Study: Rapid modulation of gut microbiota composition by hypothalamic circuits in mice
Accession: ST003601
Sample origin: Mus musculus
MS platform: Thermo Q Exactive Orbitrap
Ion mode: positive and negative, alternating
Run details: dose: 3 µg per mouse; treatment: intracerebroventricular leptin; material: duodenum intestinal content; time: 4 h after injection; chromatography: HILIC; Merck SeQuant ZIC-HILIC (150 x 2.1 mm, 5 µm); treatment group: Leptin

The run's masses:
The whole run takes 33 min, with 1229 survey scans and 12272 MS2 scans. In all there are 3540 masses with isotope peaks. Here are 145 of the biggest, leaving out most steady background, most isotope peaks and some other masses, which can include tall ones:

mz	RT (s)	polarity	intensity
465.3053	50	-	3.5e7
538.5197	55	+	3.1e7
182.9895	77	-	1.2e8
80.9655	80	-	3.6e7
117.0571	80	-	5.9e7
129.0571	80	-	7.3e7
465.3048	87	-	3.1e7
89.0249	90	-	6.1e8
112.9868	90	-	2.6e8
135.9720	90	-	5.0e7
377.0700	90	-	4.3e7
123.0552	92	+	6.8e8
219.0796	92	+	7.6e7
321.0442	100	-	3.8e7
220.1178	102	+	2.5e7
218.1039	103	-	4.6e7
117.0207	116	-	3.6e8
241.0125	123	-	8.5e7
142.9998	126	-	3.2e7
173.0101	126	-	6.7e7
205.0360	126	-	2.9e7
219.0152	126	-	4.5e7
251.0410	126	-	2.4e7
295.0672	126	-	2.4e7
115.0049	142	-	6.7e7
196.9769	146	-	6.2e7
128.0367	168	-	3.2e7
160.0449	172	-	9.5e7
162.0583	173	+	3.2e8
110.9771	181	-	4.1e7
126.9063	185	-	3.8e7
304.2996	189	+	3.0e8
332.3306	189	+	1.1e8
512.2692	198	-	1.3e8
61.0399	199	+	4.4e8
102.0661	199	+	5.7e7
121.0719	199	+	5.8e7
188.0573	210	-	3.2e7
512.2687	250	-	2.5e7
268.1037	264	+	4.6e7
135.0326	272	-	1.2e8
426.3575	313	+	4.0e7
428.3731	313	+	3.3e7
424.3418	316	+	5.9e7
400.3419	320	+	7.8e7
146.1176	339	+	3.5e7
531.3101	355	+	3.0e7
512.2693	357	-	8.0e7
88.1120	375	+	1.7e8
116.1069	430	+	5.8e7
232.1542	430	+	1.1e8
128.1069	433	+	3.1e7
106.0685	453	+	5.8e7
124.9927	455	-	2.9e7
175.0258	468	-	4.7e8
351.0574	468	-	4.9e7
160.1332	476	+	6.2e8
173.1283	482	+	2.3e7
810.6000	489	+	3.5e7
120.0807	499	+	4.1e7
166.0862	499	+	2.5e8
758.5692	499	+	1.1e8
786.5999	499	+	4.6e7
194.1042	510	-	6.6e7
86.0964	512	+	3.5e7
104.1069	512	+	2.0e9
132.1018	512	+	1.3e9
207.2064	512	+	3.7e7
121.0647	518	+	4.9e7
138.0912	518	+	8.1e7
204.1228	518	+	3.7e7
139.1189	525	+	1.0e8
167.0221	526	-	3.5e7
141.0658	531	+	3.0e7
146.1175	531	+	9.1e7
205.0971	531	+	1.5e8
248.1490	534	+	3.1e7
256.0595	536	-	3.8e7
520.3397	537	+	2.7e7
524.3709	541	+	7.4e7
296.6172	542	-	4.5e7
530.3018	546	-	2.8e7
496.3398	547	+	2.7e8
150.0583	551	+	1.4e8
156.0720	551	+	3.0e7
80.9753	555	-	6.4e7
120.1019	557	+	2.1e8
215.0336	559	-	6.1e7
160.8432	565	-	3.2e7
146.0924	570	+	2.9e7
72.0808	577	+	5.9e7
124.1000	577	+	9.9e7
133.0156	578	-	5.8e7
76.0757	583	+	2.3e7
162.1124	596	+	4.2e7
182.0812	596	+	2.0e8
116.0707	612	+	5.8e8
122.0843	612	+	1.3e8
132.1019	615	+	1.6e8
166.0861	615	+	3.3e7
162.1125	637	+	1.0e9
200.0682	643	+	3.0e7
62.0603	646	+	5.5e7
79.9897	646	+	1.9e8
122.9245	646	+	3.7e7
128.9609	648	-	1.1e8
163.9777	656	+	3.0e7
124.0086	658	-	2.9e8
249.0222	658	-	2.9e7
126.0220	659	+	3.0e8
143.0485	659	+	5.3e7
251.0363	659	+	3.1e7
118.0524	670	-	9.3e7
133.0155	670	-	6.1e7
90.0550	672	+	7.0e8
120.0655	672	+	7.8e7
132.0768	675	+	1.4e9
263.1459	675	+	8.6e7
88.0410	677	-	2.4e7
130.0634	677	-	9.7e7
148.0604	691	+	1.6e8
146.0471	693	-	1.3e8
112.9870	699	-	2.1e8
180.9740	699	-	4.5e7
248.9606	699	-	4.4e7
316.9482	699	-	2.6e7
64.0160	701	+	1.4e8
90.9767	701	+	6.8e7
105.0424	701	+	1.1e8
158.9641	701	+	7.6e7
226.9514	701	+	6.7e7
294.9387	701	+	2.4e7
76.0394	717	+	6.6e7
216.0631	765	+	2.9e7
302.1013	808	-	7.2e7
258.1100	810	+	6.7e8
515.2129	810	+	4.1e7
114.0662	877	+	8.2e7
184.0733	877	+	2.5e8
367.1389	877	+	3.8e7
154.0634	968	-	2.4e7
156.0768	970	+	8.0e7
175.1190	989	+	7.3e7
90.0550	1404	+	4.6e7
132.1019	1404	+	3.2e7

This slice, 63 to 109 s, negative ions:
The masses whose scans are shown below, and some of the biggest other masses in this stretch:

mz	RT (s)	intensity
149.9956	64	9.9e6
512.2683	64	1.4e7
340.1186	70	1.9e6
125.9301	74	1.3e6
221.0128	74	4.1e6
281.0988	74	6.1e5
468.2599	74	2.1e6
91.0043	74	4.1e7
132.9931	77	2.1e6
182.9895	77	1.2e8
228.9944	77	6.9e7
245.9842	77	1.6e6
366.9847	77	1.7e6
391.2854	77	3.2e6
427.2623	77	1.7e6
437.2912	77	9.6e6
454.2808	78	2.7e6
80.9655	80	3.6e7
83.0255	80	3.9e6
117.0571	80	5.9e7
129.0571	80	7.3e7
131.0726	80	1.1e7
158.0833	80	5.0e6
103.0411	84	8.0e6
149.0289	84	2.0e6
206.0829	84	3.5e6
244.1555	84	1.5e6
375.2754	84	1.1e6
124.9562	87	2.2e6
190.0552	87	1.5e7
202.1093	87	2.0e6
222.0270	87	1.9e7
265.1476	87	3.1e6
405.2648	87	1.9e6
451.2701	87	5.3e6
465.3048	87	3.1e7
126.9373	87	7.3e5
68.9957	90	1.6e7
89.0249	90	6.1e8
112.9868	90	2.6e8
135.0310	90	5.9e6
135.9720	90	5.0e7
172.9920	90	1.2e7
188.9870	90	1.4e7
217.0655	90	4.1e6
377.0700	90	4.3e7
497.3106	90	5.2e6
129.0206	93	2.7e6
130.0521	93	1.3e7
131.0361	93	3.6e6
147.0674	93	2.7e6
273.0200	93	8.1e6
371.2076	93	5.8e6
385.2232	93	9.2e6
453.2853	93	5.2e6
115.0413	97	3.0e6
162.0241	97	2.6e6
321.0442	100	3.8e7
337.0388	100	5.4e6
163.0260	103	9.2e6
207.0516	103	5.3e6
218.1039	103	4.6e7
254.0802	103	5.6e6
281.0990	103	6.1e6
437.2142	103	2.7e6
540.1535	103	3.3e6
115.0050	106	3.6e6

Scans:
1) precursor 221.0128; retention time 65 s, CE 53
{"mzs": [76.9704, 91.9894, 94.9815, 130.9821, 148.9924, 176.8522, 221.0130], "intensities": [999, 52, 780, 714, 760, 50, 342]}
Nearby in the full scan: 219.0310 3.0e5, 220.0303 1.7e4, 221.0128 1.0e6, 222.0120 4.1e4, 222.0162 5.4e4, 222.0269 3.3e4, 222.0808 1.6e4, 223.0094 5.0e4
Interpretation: Likely inorganic or metal-containing ion.

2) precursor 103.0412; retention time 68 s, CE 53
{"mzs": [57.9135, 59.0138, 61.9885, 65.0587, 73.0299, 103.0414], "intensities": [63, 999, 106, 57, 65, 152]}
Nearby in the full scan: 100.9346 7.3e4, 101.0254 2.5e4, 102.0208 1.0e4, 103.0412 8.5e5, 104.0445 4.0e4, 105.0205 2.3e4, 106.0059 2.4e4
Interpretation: Low-mass fragments fit 73.0299 C3H5O2-, 59.0138 C2H3O2-. No formula scored well. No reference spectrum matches.

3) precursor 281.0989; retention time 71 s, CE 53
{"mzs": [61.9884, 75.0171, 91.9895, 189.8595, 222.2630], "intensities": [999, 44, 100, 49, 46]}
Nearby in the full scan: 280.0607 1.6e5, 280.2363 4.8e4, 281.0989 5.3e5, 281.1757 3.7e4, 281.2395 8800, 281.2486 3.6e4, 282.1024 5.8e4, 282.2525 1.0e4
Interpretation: Best ion formula, uncertain: C9H17N2O8-.

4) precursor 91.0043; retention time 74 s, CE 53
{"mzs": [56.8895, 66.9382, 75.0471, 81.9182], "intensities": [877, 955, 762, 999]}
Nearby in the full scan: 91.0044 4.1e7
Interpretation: Likely inorganic or metal-containing ion.

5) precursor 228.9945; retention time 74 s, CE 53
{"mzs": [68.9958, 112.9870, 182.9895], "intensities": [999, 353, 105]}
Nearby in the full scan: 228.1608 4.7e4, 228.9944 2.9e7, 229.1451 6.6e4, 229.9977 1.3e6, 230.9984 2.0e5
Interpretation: Ion formula C4H3F6O4-; adduct and structure open. Class: Organooxygen compounds.
Assigned peaks: 182.9895 = C3HF6O2- (loss of CH2O2) | 68.9958 = CF3-

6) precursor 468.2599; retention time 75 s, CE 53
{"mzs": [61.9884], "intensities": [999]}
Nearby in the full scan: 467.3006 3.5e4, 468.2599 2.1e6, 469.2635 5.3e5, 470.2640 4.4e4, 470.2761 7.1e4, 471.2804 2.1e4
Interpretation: Best ion formula, uncertain: C24H38NO8-. A better scan would help confirm this.

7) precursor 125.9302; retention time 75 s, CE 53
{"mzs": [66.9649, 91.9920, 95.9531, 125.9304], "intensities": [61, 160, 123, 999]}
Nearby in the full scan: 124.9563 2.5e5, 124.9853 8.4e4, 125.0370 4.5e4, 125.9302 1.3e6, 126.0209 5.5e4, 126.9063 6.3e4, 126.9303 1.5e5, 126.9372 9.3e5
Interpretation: Likely inorganic or metal-containing ion. A better scan would help confirm this.

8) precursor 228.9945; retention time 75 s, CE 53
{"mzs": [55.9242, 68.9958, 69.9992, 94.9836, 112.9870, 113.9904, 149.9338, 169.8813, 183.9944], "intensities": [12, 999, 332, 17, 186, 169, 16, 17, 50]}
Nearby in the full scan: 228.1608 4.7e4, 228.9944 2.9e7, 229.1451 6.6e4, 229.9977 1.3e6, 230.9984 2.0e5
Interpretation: Ion formula C4H3F6O4-; adduct and structure open. A better scan would help confirm this.
Assigned peaks: 68.9958 = CF3-

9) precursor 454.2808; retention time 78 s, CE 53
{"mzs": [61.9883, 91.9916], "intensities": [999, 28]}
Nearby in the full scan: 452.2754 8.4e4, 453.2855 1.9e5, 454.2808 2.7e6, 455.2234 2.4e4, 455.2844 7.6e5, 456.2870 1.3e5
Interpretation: Best ion formula, uncertain: C24H40NO7-. A better scan would help confirm this.

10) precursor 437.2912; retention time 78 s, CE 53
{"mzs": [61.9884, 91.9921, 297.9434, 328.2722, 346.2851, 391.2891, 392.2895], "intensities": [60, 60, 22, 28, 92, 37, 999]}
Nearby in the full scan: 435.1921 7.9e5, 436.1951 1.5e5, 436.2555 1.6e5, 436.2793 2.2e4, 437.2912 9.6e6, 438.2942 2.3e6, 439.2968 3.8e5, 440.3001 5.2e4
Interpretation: Ion formula C25H41O6-; adduct and structure open. Another ion of the same compound would help confirm this.

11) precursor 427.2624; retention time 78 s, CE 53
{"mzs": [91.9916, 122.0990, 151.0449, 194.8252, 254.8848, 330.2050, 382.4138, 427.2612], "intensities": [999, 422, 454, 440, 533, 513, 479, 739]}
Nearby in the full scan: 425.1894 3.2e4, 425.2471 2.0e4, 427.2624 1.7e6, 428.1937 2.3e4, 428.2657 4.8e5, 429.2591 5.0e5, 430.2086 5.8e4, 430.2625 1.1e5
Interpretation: Elutes with scan 10, and together they fit one molecule, C24H40O4, as [M+HCOO]- there and [M+Cl]- here. So this ion is probably C24H40ClO4-.

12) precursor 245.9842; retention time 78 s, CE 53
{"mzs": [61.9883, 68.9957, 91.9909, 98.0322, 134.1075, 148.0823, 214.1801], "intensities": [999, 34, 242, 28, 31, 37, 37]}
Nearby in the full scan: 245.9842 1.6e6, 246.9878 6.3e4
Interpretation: Tentative formulas, best first: C4H9NO7PS-, score 0.36. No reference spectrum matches.

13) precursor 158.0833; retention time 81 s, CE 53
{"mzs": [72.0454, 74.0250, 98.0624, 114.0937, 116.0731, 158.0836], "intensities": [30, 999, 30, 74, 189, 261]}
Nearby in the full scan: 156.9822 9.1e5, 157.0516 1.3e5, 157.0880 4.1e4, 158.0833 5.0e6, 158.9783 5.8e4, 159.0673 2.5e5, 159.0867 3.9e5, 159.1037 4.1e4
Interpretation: Mass differences fit C2H2O to 116.0731. Low-mass fragments fit 74.0250 C2H4NO2-. Commonly read as 74.0250 (glycinate), though other structures fit. No formula scored well. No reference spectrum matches.

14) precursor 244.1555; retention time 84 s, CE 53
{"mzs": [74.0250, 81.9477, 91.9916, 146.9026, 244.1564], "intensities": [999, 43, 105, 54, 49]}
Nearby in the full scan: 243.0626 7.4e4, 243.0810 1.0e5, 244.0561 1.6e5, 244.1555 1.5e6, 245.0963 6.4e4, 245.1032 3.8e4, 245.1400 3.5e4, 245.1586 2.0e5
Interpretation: C12H22NO4-; most likely C12H23NO4 as [M-H]-. No structure assigned. Class: Carboxylic acids and derivatives.
Assigned peaks: 244.1564 = C12H22NO4- (precursor) | 74.0250 = C2H4NO2-

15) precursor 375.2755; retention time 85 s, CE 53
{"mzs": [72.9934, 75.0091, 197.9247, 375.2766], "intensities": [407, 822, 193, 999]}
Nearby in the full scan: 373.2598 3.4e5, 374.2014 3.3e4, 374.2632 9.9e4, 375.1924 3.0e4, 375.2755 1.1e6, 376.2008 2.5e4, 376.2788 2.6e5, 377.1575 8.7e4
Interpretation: Best ion formula, uncertain: C20H39O6-. A better scan would help confirm this.
Assigned peaks: 375.2766 = C20H39O6- (precursor) | 75.0091 = C2H3O3- | 72.9934 = C2HO3-

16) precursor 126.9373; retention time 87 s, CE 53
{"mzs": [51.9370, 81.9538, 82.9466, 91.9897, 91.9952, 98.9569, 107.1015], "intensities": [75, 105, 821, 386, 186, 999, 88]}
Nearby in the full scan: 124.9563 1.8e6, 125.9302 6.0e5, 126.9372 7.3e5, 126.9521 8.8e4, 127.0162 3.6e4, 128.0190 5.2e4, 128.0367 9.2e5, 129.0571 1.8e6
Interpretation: Likely inorganic or metal-containing ion.

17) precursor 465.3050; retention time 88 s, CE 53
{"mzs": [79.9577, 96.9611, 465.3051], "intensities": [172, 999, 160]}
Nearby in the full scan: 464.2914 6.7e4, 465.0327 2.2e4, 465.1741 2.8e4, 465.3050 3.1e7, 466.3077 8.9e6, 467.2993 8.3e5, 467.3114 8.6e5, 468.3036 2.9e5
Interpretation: Likely cholesterol sulfate, CC(C)CCCC(C)C1CCC2C3CC=C4CC(OS(=O)(=O)O)CCC4(C)C3CCC12C or a close isomer (C27H46O4S, [M-H]-). Class: Steroids and steroid derivatives. A better scan would help confirm this.
Possible structures for C27H46O4S [M-H]- (probability): cholesterol sulfate, CC(C)CCCC(C)C1CCC2C3CC=C4CC(OS(=O)(=O)O)CCC4(C)C3CCC12C 42% | something else 58%
Assigned peaks: 465.3051 = C27H45O4S- (precursor) | 96.9611 = HO4S-

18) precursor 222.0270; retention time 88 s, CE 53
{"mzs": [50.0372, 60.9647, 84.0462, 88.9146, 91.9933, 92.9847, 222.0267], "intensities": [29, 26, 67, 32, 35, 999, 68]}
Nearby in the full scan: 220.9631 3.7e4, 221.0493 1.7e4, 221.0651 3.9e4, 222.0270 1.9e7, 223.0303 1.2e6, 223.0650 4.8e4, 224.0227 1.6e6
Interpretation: Likely inorganic or metal-containing ion. A better scan would help confirm this.

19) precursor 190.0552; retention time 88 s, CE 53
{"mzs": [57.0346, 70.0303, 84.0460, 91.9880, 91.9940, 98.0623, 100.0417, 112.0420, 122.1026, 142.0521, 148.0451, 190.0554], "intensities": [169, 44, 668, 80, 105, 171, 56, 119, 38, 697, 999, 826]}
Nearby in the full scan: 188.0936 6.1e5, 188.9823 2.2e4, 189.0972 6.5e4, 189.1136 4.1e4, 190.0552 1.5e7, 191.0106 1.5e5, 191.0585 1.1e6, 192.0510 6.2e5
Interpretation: Mass differences fit C2H2O to 148.0451, CH4S to 142.0521. Low-mass fragments fit 84.0460 C4H6NO-, 57.0346 C3H5O-. No formula scored well. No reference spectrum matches.

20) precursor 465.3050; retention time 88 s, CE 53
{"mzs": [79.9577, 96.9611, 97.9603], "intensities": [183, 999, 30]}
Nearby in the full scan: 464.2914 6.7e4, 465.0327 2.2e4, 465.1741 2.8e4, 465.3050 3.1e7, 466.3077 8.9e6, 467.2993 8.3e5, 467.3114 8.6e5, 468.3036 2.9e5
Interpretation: Likely cholesterol sulfate, CC(C)CCCC(C)C1CCC2C3CC=C4CC(OS(=O)(=O)O)CCC4(C)C3CCC12C or a close isomer (C27H46O4S, [M-H]-). Class: Steroids and steroid derivatives. A better scan would help confirm this.
Possible structures for C27H46O4S [M-H]- (probability): cholesterol sulfate, CC(C)CCCC(C)C1CCC2C3CC=C4CC(OS(=O)(=O)O)CCC4(C)C3CCC12C 46% | something else 54%
Assigned peaks: 96.9611 = HO4S-

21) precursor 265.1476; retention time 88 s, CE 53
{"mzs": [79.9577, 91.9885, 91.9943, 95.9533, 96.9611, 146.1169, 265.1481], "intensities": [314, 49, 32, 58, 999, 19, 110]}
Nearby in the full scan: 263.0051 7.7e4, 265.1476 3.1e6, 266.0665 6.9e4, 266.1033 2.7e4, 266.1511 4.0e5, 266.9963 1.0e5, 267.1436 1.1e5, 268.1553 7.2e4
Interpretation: Best ion formula, uncertain: C12H25O4S-. Class: Organic sulfuric acids and derivatives. A better scan would help confirm this.
Possible structures for C12H26O4S [M-H]- (probability): Dodecyl sulfate, CCCCCCCCCCCCOS(=O)(=O)O 19% | something else 81%
Assigned peaks: 265.1481 = C12H25O4S- (precursor) | 96.9611 = HO4S-

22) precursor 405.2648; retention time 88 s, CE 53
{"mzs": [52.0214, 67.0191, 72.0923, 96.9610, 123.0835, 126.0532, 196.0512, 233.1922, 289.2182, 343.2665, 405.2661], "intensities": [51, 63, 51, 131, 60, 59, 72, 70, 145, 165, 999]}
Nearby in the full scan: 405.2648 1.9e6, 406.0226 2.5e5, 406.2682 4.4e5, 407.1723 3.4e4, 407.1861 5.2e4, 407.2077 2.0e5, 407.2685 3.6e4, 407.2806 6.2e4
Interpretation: Best ion formula, uncertain: C24H37O5-.

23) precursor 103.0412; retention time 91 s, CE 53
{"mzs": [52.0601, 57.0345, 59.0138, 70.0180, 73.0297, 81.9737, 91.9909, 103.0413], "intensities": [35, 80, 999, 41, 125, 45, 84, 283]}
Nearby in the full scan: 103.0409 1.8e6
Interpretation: Mass differences fit CH2O to 73.0297. Low-mass fragments fit 73.0297 C3H5O2-, 59.0138 C2H3O2-, 57.0345 C3H5O-. No formula scored well. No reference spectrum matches.

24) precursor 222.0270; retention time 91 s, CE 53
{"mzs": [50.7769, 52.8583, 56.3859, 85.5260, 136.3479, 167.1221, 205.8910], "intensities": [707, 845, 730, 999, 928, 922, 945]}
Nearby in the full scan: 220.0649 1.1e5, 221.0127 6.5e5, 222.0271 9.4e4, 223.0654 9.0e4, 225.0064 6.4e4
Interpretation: Best ion formula, uncertain: C7H12NO3S2-. A better scan would help confirm this. Much of the strong signal is not assigned to this ion.

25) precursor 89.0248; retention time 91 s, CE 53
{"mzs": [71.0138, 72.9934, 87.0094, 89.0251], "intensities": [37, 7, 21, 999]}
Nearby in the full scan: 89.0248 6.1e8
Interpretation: C3H5O3-; most likely C3H6O3 as [M-H]-. No structure assigned.
Possible structures for C3H6O3 [M-H]- (probability): Lactic acid, CC(O)C(=O)O 24% | 1,1-dihydroxypropan-2-one, CC(=O)C(O)O 8% | Dihydroxyacetone, O=C(CO)CO 6% | prop-2-ene-1,1,2-triol, C=C(O)C(O)O 5% | 3,3-dihydroxypropanal, O=CCC(O)O 4% | something else 53%
Assigned peaks: 89.0251 = C3H5O3- (precursor) | 72.9934 = C2HO3- (loss of CH4) | 71.0138 = C3H3O2- (loss of H2O)

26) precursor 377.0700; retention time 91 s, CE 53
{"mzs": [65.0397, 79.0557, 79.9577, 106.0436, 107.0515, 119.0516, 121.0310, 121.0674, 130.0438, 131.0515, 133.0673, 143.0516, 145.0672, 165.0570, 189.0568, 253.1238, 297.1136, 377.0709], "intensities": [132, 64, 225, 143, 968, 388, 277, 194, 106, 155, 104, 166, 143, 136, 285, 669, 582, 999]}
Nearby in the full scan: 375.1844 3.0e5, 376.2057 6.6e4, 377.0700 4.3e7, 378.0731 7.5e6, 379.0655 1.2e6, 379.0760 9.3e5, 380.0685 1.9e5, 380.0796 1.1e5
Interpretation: C18H17O7S-; most likely C18H18O7S as [M-H]-. No structure assigned.

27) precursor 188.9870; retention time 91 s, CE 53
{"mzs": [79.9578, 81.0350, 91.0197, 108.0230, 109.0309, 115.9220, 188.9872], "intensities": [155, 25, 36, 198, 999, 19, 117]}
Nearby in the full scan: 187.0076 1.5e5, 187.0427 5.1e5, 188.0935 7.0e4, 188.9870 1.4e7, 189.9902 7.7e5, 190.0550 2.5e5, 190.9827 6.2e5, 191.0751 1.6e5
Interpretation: C6H5O5S-; most likely C6H6O5S as [M-H]-. No structure assigned.

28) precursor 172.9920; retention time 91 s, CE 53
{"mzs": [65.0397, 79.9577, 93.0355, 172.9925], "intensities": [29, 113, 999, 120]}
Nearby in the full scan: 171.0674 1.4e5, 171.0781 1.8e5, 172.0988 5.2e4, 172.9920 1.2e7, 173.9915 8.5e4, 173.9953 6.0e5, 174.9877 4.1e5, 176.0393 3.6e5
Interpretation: C6H5O4S-; most likely C6H6O4S as [M-H]-. No structure assigned.
Possible structures for C6H6O4S [M-H]- (probability): O-phenolsulfonic acid, O=S(=O)(O)c1ccccc1O 20% | Phenylsulfate, O=S(=O)(O)Oc1ccccc1 18% | Phenolsulfonic acid, O=S(=O)(O)c1ccc(O)cc1 9% | m-Phenolsulfonic acid, O=S(=O)(O)c1cccc(O)c1 9% | 4-oxocyclohexa-1,5-diene-1-sulfonic acid, O=C1C=CC(S(=O)(=O)O)=CC1 8% | something else 36%
Assigned peaks: 172.9925 = C6H5O4S- (precursor) | 93.0355 = C6H5O- (loss of SO3)

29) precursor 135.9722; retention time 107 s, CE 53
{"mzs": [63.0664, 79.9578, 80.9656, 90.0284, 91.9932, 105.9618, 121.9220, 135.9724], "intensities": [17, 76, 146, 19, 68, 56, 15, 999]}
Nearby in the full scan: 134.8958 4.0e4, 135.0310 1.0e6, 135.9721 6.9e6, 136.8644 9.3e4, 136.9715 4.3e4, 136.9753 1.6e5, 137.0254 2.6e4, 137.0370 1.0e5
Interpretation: Likely inorganic or metal-containing ion. A better scan would help confirm this.

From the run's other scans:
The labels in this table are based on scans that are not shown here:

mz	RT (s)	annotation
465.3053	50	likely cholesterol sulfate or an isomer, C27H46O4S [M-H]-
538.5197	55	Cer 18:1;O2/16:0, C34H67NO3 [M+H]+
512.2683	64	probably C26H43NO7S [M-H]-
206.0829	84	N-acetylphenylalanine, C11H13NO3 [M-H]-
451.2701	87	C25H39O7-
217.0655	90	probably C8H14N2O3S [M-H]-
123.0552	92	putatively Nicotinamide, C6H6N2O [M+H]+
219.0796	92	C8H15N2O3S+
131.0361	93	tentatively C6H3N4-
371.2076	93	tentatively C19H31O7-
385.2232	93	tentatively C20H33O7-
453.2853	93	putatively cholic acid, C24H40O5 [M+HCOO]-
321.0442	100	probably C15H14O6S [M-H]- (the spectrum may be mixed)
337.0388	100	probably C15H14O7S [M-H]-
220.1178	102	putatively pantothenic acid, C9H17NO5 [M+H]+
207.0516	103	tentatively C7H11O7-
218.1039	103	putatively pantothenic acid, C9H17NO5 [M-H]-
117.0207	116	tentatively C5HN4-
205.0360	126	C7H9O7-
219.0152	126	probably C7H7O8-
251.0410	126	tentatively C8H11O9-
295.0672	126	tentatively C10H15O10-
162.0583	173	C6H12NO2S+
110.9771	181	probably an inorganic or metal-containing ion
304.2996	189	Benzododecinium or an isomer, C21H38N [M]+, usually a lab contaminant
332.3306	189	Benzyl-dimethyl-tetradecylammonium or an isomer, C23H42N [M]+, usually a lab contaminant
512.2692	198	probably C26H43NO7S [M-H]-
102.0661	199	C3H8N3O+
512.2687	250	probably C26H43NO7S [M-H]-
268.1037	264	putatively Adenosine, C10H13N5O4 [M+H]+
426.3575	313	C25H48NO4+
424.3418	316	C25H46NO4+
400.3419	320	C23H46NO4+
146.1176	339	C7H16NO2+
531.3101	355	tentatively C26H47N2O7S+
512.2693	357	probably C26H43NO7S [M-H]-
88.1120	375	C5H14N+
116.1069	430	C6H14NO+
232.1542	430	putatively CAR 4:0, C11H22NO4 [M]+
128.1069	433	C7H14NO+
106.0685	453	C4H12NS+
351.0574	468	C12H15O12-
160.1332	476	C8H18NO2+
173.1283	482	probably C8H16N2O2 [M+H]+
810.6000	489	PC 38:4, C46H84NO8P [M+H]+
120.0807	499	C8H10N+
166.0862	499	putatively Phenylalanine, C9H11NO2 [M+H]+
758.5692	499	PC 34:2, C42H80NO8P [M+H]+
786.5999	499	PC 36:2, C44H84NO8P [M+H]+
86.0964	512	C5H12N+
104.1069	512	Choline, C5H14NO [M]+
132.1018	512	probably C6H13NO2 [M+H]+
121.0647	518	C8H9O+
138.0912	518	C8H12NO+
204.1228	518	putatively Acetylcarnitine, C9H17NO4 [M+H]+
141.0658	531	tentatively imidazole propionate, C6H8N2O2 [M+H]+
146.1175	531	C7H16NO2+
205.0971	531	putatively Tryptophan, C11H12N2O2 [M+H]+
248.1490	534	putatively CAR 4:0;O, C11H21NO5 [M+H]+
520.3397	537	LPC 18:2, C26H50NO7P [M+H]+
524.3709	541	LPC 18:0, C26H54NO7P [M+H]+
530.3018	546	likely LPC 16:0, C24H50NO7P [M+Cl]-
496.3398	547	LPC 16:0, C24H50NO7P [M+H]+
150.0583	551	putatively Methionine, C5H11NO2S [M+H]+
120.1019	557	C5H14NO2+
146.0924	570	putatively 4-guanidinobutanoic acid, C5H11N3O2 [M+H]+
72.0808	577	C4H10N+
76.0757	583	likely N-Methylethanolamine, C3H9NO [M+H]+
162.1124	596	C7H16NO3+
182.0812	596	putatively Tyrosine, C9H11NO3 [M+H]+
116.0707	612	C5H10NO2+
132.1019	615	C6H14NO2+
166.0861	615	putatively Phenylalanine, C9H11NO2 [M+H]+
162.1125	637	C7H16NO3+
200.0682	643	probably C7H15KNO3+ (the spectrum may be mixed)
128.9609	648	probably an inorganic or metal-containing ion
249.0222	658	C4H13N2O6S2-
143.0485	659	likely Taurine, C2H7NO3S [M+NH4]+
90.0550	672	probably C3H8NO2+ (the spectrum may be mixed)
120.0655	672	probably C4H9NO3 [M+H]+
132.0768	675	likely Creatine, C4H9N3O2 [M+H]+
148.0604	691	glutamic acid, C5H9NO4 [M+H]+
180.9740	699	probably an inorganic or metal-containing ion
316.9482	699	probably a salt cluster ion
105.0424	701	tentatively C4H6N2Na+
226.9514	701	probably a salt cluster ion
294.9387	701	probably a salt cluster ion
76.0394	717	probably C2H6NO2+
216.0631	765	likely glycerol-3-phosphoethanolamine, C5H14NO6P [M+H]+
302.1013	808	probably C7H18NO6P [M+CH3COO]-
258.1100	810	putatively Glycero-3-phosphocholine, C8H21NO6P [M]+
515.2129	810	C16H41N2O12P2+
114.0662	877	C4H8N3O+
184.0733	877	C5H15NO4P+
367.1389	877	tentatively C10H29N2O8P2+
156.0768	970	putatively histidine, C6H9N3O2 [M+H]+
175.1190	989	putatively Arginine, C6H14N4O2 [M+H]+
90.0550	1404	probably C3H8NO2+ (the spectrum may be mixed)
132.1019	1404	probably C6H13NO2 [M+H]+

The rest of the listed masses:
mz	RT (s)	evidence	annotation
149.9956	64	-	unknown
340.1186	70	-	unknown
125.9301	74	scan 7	probably an inorganic or metal-containing ion
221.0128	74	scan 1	probably an inorganic or metal-containing ion
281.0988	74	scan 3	tentatively C9H17N2O8-
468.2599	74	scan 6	tentatively C24H38NO8-
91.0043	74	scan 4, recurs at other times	probably an inorganic or metal-containing ion (perhaps background, or a peak's tail)
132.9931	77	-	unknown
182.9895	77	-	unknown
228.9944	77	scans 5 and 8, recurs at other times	C4H3F6O4- (perhaps background, or a peak's tail)
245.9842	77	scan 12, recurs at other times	unknown (perhaps background, or a peak's tail)
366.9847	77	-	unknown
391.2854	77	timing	probably [M-H]- of the molecule that gives 437.2912 (C24H40O4)
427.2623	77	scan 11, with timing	probably [M+Cl]- of the molecule that gives 437.2912 (C24H40O4)
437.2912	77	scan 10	probably C25H41O6-, which with 391.2854 and 427.2623 fits [M+HCOO]- of C24H40O4
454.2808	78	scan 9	tentatively C24H40NO7-
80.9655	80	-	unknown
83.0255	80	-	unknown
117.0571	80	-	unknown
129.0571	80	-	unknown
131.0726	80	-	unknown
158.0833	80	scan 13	unknown
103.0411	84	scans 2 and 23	unknown
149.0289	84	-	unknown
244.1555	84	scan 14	probably C12H23NO4 [M-H]-
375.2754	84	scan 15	tentatively C20H39O6-
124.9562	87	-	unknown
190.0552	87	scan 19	unknown
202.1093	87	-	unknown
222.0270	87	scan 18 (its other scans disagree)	probably an inorganic or metal-containing ion
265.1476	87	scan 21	tentatively C12H25O4S-
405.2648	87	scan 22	tentatively C24H37O5-
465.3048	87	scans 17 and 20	likely cholesterol sulfate or an isomer, C27H46O4S [M-H]-
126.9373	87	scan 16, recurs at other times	probably an inorganic or metal-containing ion (perhaps background, or a peak's tail)
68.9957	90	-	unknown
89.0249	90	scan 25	probably C3H6O3 [M-H]-
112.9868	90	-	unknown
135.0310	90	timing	probably [M+HCOO]- of the molecule that gives 89.0249 (C3H6O3)
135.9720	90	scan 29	probably an inorganic or metal-containing ion
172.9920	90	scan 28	probably C6H6O4S [M-H]-
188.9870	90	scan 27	probably C6H6O5S [M-H]-
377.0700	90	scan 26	probably C18H18O7S [M-H]-
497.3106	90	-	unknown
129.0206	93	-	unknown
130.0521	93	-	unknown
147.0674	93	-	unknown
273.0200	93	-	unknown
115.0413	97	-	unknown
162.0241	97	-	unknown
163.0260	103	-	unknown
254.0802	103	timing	probably [M+Cl]- of the molecule that gives 218.1039 (putatively pantothenic acid)
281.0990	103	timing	probably [M+NO3]- of the molecule that gives 218.1039 (putatively pantothenic acid)
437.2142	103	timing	probably [2M-H]- of the molecule that gives 218.1039 (putatively pantothenic acid)
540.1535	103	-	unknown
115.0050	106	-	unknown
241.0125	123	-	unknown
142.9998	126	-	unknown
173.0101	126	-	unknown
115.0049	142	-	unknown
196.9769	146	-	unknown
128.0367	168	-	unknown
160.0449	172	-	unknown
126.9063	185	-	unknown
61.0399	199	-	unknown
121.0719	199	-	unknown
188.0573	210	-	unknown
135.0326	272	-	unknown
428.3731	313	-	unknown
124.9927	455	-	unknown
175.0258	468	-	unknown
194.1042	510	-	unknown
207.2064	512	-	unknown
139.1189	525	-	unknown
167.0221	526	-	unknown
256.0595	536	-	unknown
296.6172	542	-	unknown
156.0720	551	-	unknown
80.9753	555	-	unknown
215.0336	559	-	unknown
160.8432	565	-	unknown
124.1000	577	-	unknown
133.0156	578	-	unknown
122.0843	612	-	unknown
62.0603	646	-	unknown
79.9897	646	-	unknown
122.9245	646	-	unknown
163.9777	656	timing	probably [M+K]+ of the molecule that gives 143.0485 (likely Taurine)
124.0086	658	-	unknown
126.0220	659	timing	probably [M+H]+ of the molecule that gives 143.0485 (likely Taurine)
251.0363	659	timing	probably [2M+H]+ of the molecule that gives 143.0485 (likely Taurine)
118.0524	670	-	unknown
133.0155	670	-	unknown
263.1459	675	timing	probably [2M+H]+ of the molecule that gives 132.0768 (likely Creatine)
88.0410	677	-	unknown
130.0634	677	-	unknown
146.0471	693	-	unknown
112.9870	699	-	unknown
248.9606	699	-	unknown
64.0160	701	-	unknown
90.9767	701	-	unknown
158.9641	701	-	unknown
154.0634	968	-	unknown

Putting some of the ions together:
- At 77 s, 3 masses probably come from one molecule, C24H40O4: 437.2912 [M+HCOO]-, 391.2854 [M-H]- and 427.2623 [M+Cl]-.
- At 90 s, 2 masses probably come from one molecule, C3H6O3: 89.0249 [M-H]- and 135.0310 [M+HCOO]-.
- At 103 s, 4 masses probably come from one molecule, putatively pantothenic acid (C9H17NO5): 218.1039 [M-H]-, 254.0802 [M+Cl]-, 281.0990 [M+NO3]- and 437.2142 [2M-H]-.
- At 659 s, 4 masses probably come from one molecule, likely Taurine (C2H7NO3S): 143.0485 [M+NH4]+, 126.0220 [M+H]+, 163.9777 [M+K]+ and 251.0363 [2M+H]+.
- At 675 s, 2 masses probably come from one molecule, likely Creatine (C4H9N3O2): 132.0768 [M+H]+ and 263.1459 [2M+H]+.